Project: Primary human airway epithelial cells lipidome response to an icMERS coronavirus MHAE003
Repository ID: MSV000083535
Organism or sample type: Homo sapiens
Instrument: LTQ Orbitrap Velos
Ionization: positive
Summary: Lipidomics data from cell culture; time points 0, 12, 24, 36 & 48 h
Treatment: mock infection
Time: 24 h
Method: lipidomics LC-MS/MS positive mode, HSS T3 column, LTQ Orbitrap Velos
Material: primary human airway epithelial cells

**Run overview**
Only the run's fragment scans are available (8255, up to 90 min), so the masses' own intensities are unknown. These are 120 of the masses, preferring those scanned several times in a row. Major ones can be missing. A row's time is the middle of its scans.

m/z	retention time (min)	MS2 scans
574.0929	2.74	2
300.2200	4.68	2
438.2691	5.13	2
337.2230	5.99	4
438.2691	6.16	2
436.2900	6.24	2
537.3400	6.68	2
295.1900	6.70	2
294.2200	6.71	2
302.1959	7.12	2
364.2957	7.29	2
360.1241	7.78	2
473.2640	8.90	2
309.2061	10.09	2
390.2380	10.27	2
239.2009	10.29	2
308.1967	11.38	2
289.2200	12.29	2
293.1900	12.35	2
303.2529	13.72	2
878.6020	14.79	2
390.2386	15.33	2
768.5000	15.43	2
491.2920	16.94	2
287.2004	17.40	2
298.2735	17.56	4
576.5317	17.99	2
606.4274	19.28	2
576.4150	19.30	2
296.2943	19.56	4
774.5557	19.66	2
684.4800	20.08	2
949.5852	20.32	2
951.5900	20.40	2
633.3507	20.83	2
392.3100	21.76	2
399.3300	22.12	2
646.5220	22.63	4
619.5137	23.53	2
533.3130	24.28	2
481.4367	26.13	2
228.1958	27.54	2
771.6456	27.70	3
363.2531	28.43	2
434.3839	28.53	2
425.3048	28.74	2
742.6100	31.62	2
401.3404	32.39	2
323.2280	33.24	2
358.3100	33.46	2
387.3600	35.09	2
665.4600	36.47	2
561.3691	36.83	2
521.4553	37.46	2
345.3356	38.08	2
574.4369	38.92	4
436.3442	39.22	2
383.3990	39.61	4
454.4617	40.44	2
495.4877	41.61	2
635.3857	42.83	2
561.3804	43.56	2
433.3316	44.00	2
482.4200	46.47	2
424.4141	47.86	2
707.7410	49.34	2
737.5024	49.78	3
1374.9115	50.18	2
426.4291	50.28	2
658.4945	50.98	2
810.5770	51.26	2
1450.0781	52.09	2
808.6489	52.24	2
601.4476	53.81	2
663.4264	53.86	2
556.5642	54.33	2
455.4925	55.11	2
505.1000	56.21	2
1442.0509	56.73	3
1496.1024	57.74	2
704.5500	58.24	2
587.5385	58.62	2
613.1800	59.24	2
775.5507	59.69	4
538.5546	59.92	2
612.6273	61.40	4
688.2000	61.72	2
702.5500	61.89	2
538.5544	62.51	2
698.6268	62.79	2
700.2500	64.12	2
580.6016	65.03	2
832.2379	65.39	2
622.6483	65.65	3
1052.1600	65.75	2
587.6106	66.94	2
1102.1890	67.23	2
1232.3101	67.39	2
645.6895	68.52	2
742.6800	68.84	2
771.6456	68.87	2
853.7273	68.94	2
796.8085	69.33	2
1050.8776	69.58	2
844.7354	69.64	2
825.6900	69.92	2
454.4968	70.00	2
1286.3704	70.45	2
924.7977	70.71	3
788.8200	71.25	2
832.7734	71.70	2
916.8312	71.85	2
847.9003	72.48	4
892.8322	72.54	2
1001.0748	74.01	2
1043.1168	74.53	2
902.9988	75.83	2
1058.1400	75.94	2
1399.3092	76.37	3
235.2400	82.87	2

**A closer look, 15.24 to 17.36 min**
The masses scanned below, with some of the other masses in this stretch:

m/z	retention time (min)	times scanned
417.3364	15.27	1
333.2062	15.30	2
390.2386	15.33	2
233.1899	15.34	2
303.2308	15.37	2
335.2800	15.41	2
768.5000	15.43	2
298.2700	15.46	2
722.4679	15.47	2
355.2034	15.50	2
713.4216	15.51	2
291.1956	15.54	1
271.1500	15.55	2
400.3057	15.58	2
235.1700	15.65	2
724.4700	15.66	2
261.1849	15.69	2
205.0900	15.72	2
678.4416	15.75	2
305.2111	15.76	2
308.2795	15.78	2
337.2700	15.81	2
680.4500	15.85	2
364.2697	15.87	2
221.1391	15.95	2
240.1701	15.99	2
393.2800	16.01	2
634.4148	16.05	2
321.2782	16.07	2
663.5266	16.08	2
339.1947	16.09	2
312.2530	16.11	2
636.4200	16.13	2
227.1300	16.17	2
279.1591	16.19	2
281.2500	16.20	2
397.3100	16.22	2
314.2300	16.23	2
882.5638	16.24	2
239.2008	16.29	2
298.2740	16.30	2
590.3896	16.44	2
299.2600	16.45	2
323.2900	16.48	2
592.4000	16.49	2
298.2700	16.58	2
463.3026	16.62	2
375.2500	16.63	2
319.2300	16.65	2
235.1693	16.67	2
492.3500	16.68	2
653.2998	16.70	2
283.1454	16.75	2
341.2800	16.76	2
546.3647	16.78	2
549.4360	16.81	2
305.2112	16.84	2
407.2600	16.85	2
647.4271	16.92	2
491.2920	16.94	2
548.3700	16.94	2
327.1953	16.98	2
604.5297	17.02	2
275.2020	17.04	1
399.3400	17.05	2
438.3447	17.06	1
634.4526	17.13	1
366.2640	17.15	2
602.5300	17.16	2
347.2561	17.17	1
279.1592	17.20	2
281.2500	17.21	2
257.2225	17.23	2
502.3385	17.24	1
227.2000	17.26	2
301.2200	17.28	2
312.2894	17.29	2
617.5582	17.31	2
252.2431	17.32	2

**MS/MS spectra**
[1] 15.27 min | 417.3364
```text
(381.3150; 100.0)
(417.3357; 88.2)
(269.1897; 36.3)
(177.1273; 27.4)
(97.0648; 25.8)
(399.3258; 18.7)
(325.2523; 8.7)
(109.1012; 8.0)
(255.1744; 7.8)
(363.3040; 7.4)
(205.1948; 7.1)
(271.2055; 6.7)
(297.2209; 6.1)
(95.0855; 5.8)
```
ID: Assigned ions: 381.3150 C27H41O+, 177.1273 C12H17O+, 97.0648 C6H9O+. C27H45O3+; most likely C27H44O3 as [M+H]+. No structure assigned. Likely class: Steroids and steroid derivatives.

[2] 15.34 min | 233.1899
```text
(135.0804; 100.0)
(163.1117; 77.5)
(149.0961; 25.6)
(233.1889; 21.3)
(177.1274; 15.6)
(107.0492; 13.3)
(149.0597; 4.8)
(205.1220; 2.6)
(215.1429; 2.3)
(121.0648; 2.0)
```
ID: Peaks explained: 177.1274 C12H17O+, 163.1117 C11H15O+, 149.0961 C10H13O+, 135.0804 C9H11O+, 107.0492 C7H7O+. The ion is C16H25O+.
Structure candidates for C16H24O [M+H]+, most likely first:
- 0.06 6-ethoxy-1,1,4,4-tetramethyl-2,3-dihydronaphthalene, CCOc1ccc2c(c1)C(C)(C)CCC2(C)C
- 0.05 3-ethyl-5,5,8,8-tetramethyl-6,7-dihydronaphthalen-2-ol, CCc1cc2c(cc1O)C(C)(C)CCC2(C)C
- 0.89 not listed

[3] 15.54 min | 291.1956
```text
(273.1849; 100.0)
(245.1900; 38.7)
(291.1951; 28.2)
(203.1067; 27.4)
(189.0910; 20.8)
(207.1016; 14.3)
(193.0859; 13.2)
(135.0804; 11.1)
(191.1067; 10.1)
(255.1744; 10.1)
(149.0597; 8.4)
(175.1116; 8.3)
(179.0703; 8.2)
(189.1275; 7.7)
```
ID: Fragments: 273.1849 C18H25O2+, 245.1900 C17H25O+, 207.1016 C12H15O3+, 203.1067 C13H15O2+, 193.0859 C11H13O3+, 189.0910 C12H13O2+. C18H27O3+; most likely C18H26O3 as [M+H]+. No structure assigned.

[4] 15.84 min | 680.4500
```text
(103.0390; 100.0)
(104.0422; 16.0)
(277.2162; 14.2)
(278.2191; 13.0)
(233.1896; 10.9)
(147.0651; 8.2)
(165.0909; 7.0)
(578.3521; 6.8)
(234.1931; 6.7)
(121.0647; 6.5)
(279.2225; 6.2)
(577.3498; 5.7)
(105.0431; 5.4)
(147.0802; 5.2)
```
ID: Best ion formula, uncertain: C34H64NO12+. The selected precursor is its M+2 isotope peak.

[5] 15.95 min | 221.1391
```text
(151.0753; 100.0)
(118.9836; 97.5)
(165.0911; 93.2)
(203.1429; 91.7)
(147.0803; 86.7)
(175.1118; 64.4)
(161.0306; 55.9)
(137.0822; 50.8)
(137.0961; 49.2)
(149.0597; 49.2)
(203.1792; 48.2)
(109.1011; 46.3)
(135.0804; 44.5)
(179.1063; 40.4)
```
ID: No annotation.

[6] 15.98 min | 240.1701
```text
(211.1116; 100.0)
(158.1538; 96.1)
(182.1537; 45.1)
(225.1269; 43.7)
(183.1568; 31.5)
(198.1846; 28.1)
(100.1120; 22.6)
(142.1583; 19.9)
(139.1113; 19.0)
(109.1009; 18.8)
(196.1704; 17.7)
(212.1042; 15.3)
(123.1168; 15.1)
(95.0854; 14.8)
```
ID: Low-mass fragments fit 142.1583 C9H20N+, 123.1168 C9H15+, 109.1009 C8H13+, 100.1120 C6H14N+, 95.0854 C7H11+.

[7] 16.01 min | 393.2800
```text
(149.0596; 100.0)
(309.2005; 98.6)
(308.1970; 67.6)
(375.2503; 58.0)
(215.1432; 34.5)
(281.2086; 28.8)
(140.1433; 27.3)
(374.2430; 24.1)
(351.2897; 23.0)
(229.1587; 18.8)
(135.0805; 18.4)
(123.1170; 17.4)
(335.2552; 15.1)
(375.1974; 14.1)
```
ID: Low-mass fragments fit 140.1433 C9H18N+, 123.1170 C9H15+.

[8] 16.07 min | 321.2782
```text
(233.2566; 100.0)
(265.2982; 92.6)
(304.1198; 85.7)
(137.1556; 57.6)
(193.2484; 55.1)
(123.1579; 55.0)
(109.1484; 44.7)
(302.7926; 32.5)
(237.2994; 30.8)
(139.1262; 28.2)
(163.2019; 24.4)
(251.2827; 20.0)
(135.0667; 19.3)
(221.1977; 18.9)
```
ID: The ion is C21H37O2+. This scan alone may not settle the call. Much of the strong signal is not assigned to this ion.

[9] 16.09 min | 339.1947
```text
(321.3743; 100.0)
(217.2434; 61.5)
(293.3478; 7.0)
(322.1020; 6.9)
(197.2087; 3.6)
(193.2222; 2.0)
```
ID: The ion is C22H27O3+. This scan alone may not settle the call. Much of the strong signal is not assigned to this ion.

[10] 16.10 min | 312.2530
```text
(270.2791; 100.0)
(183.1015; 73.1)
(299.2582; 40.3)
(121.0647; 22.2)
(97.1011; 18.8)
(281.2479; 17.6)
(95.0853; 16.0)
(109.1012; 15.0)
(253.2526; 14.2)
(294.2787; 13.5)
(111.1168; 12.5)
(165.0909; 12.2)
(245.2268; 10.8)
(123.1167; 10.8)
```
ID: Best ion formula, uncertain: C18H34NO3+. This scan alone may not settle the call.

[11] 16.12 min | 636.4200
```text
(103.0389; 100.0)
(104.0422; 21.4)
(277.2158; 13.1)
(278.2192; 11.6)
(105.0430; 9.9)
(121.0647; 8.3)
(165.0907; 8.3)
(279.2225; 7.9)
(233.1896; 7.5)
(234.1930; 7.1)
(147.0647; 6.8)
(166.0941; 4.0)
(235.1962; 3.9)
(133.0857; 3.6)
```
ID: Best ion formula, uncertain: C32H60NO11+. The selected precursor is its M+2 isotope peak.

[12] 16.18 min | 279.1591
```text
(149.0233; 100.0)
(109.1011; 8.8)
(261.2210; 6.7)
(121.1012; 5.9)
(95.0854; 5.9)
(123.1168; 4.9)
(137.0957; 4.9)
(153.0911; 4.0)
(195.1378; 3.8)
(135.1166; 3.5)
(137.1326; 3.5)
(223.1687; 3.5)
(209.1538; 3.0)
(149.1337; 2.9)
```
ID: Assigned product ions: 149.0233 C8H5O3+, 121.1012 C9H13+, 109.1011 C8H13+, 95.0854 C7H11+. C16H23O4+; most likely C16H22O4 as [M+H]+. No structure assigned. Likely class: Benzene and substituted derivatives.
Structure candidates for C16H22O4 [M+H]+, most likely first:
- 0.17 Dibutyl phthalate, CCCCOC(=O)c1ccccc1C(=O)OCCCC
- 0.14 Diisobutyl phthalate, CC(C)COC(=O)c1ccccc1C(=O)OCC(C)C
- 0.09 Octyl hydrogen phthalate, CCCCCCCCOC(=O)c1ccccc1C(=O)O
- 0.07 MEHP, CCCCC(CC)COC(=O)c1ccccc1C(=O)O
- 0.53 not listed

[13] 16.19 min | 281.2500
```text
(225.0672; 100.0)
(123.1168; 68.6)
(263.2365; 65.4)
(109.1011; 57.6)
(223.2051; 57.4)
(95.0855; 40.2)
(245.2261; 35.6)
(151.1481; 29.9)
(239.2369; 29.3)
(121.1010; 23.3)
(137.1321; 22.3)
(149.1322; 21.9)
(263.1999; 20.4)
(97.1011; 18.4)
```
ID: No confident match or formula.

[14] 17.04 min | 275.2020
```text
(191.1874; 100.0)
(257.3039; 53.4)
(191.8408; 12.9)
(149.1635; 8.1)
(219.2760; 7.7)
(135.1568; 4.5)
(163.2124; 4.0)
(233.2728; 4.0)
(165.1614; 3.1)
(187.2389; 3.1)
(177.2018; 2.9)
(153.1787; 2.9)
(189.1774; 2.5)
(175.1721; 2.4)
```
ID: Best ion formula, uncertain: C18H27O2+. This scan alone may not settle the call. Much of the strong signal is not assigned to this ion.

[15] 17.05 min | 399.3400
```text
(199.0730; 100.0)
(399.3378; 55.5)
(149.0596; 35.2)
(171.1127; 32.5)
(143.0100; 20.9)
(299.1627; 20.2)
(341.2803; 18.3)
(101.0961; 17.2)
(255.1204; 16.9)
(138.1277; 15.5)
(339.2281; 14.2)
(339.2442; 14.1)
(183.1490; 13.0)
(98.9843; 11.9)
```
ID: Low-mass fragments fit 138.1277 C9H16N+.

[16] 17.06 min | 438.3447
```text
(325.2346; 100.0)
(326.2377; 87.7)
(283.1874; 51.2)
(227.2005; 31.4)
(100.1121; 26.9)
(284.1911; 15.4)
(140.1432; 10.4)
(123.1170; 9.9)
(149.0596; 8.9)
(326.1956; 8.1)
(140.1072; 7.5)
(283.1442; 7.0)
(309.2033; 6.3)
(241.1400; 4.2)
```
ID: Low-mass fragments fit 140.1432 C9H18N+, 140.1072 C8H14NO+, 123.1170 C9H15+, 100.1121 C6H14N+.

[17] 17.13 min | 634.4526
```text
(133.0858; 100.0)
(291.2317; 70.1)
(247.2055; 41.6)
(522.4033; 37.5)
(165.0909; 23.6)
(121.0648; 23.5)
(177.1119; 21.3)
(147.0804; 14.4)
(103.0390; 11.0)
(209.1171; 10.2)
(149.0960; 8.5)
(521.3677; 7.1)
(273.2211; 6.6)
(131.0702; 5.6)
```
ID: Assigned ions: 291.2317 C19H31O2+, 133.0858 C6H13O3+. [M+NH4]+ of C33H60O10; best candidate, uncertain: Nonoxynol-9, CCCCCCCCCc1ccc(OCCOCCOCCOCCOCCOCCOCCOCCOCCO)cc1. Likely class: Phenol ethers.
Structure candidates for C33H60O10 [M+NH4]+, most likely first:
- 0.51 Nonoxynol-9, CCCCCCCCCc1ccc(OCCOCCOCCOCCOCCOCCOCCOCCOCCO)cc1
- 0.07 CCC(C)CCC(CC)c1ccc(OCCOCCOCCOCCOCCOCCOCCOCCOCCO)cc1
- 0.06 CCC(C)CC(C)(CC)c1ccc(OCCOCCOCCOCCOCCOCCOCCOCCOCCO)cc1
- 0.05 CCCCCCC(C)(C)c1ccc(OCCOCCOCCOCCOCCOCCOCCOCCOCCO)cc1
- 0.31 not listed

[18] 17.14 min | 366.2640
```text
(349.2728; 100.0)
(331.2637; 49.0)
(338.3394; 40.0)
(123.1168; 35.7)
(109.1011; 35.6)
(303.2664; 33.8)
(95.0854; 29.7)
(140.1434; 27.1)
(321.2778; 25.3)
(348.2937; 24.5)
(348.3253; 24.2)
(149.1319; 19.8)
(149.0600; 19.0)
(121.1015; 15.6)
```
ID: The ion is C21H36NO4+. This scan alone may not settle the call.

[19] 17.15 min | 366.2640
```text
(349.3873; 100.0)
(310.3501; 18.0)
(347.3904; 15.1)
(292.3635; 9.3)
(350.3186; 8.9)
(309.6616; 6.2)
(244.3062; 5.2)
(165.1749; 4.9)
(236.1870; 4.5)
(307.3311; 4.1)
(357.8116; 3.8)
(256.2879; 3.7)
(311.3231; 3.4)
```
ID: Best ion formula, uncertain: C21H36NO4+. This scan alone may not settle the call. Much of the strong signal is not assigned to this ion.

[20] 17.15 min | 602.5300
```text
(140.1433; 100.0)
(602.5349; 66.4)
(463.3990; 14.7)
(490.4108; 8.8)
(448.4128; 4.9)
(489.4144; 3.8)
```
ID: Low-mass fragments fit 140.1433 C9H18N+. Candidate ion formulas, none certain: C39H72NOS+, score 0.16.

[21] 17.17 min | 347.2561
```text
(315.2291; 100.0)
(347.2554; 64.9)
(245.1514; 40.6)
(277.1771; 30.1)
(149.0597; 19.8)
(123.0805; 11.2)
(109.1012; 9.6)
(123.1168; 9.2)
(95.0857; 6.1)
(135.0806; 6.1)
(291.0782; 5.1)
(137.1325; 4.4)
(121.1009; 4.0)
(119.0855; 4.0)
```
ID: Neutral losses: CH4O to 315.2291. Low-mass fragments fit 123.1168 C9H15+, 109.1012 C8H13+, 95.0857 C7H11+.

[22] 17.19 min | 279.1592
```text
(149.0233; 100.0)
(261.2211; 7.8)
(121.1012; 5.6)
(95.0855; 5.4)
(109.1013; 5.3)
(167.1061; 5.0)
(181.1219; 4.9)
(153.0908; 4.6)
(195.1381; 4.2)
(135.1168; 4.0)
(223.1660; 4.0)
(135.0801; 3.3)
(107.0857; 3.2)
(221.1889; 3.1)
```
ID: Peaks explained: 181.1219 C11H17O2+, 167.1061 C10H15O2+, 149.0233 C8H5O3+, 121.1012 C9H13+, 109.1013 C8H13+, 95.0855 C7H11+. C16H23O4+; most likely C16H22O4 as [M+H]+. No structure assigned. Likely class: Benzene and substituted derivatives.
Structure candidates for C16H22O4 [M+H]+, most likely first:
- 0.24 Dibutyl phthalate, CCCCOC(=O)c1ccccc1C(=O)OCCCC
- 0.11 Diisobutyl phthalate, CC(C)COC(=O)c1ccccc1C(=O)OCC(C)C
- 0.11 Octyl hydrogen phthalate, CCCCCCCCOC(=O)c1ccccc1C(=O)O
- 0.07 MEHP, CCCCC(CC)COC(=O)c1ccccc1C(=O)O
- 0.47 not listed

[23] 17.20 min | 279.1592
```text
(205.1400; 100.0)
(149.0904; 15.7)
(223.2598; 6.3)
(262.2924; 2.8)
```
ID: The ion is C16H23O4+. This scan alone may not settle the call. Much of the strong signal is not assigned to this ion.

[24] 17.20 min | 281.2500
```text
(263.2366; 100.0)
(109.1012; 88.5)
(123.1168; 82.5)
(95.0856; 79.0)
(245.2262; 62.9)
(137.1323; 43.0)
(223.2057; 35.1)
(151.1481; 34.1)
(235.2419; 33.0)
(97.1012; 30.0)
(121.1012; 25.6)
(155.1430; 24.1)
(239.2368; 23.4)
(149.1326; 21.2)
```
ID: No confident match or formula.

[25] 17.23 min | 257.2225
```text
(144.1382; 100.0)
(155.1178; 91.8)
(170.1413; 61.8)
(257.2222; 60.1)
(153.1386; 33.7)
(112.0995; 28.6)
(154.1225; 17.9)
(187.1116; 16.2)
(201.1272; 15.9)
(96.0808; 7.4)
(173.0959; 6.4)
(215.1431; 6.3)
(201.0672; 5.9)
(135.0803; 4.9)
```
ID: Low-mass fragments fit 153.1386 C9H17N2+, 96.0808 C6H10N+. Candidate ion formulas, none certain: C14H29N2O2+, score 0.18.

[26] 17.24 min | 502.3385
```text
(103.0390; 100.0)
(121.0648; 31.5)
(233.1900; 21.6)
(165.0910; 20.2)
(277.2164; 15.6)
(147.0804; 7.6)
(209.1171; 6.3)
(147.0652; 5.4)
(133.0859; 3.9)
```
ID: Assigned ions: 277.2164 C18H29O2+, 233.1900 C16H25O+, 165.0910 C10H13O2+, 147.0804 C10H11O+, 121.0648 C8H9O+, 103.0390 C4H7O3+. [M+NH4]+ of C26H44O8; best candidate, uncertain: CC(C)(C)CC(C)(C)c1ccc(OCCOCCOCCOCCOCCOCC(=O)O)cc1. Likely class: Benzene and substituted derivatives.
Structure candidates for C26H44O8 [M+NH4]+, most likely first:
- 0.68 CC(C)(C)CC(C)(C)c1ccc(OCCOCCOCCOCCOCCOCC(=O)O)cc1
- 0.05 CCCCCC(C)(C)c1ccc(OCCOCCOCCOCCOCCOCC(=O)O)cc1
- 0.04 CCCCCCCCc1ccc(OCCOCCOCCOCCOCCOCC(=O)O)cc1
- 0.23 not listed

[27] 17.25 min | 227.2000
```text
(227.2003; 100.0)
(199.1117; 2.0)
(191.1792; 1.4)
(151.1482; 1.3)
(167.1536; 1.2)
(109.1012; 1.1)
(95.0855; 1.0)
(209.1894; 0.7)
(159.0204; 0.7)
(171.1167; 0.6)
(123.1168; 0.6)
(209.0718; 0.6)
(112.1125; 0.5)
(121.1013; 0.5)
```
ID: Neutral losses: H2O to 209.1894, 2 H2O to 191.1792. C14H27O2+; most likely C14H26O2 as [M+H]+. No structure assigned.

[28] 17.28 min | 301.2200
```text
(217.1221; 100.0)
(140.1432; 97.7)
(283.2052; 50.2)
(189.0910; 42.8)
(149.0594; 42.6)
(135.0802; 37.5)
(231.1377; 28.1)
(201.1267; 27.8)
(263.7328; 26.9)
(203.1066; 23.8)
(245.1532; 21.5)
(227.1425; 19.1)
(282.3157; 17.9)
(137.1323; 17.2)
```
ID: Low-mass fragments fit 137.1323 C10H17+.

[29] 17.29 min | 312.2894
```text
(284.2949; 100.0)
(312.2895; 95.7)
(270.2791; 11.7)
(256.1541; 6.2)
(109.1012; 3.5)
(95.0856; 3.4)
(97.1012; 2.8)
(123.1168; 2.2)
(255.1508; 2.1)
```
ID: Neutral losses: CO to 284.2949, C2H2O to 270.2791. Assigned product ions: 284.2949 C18H38NO+, 270.2791 C17H36NO+. C19H38NO2+; most likely C19H37NO2 as [M+H]+. No structure assigned.
Structure candidates for C19H37NO2 [M+H]+, most likely first:
- 0.19 N-formyloctadecanamide, CCCCCCCCCCCCCCCCCC(=O)NC=O
- 0.81 not listed

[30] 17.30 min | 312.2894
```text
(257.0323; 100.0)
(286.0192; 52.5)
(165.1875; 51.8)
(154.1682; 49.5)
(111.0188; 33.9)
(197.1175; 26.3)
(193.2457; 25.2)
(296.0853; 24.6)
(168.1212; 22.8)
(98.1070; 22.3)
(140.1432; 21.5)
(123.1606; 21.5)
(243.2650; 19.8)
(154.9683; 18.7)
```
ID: Best ion formula, uncertain: C19H38NO2+. Much of the strong signal is not assigned to this ion.

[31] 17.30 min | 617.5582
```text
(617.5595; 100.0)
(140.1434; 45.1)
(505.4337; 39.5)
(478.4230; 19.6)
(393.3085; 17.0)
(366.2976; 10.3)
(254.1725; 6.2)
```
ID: Reads as inorganic or metal-containing ion. This scan alone may not settle the call.

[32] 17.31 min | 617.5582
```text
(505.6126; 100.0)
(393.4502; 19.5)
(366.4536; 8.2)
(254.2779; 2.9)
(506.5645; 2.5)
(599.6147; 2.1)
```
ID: Reads as inorganic or metal-containing ion. This scan alone may not settle the call.

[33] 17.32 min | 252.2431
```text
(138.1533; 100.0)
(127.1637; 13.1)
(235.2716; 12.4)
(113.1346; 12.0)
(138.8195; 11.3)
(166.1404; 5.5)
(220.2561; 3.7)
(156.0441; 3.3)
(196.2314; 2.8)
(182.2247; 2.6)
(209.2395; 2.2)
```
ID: The ion is C15H30N3+. This scan alone may not settle the call. Much of the strong signal is not assigned to this ion.

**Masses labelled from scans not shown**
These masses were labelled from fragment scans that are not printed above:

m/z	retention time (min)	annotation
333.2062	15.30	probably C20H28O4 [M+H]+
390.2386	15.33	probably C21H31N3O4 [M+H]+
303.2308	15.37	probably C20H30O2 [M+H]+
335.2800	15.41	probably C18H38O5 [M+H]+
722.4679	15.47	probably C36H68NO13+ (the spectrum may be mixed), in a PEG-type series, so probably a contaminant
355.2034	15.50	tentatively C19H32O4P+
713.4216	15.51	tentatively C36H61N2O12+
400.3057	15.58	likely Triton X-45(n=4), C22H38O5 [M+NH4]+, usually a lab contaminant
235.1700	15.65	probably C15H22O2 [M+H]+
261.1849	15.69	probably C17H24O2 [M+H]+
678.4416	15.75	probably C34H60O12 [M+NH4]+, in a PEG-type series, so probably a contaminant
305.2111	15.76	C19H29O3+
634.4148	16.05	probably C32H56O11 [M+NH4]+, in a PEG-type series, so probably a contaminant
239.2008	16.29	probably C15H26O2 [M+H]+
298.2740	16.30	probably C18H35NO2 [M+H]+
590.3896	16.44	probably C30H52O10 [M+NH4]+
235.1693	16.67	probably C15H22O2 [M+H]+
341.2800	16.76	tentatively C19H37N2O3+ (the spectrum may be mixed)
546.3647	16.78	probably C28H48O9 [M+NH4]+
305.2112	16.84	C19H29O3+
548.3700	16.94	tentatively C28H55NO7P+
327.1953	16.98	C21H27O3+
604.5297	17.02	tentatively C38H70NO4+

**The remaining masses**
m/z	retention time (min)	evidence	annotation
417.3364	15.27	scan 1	probably C27H44O3 [M+H]+
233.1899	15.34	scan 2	C16H25O+
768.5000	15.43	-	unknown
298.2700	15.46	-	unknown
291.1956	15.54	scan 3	probably C18H26O3 [M+H]+
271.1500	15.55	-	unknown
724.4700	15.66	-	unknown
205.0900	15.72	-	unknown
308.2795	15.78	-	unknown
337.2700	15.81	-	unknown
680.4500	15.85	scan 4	perhaps an isotope peak of C34H64NO12+
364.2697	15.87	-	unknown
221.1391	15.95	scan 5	unknown
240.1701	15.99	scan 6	unknown
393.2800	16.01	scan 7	unknown
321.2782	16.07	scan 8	probably C21H37O2+ (the spectrum may be mixed)
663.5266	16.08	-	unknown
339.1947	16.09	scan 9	probably C22H27O3+ (the spectrum may be mixed)
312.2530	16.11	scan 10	tentatively C18H34NO3+
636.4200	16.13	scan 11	perhaps an isotope peak of C32H60NO11+
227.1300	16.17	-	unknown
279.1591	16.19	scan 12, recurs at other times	probably C16H22O4 [M+H]+ (perhaps background, or a peak's tail)
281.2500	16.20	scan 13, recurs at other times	unknown (perhaps background, or a peak's tail)
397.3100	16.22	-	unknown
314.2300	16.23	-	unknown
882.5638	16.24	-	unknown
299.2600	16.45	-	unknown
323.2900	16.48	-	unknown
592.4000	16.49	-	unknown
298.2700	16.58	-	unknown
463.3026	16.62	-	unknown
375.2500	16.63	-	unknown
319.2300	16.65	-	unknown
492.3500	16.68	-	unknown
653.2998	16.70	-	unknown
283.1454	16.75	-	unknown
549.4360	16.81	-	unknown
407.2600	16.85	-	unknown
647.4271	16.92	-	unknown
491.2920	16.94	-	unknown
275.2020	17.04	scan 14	tentatively C18H27O2+ (the spectrum may be mixed)
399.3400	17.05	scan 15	unknown
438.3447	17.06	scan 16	unknown
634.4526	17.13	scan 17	tentatively Nonoxynol-9, C33H60O10 [M+NH4]+, usually a lab contaminant
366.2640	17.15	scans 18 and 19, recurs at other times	probably C21H36NO4+ (perhaps background, or a peak's tail)
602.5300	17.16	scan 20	unknown
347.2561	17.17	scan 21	unknown
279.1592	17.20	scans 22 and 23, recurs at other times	probably C16H22O4 [M+H]+ (perhaps background, or a peak's tail)
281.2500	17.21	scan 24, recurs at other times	unknown (perhaps background, or a peak's tail)
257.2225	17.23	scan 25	unknown
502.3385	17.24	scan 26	tentatively CC(C)(C)CC(C)(C)c1ccc(OCCOCCOCCOCCOCCOCC(=O)O)cc1, C26H44O8 [M+NH4]+, usually a lab contaminant
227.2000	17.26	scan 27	probably C14H26O2 [M+H]+
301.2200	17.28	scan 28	unknown
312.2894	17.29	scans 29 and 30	probably C19H37NO2 [M+H]+
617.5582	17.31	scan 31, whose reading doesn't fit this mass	unknown
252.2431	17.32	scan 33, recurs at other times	probably C15H30N3+ (the spectrum may be mixed) (perhaps background, or a peak's tail)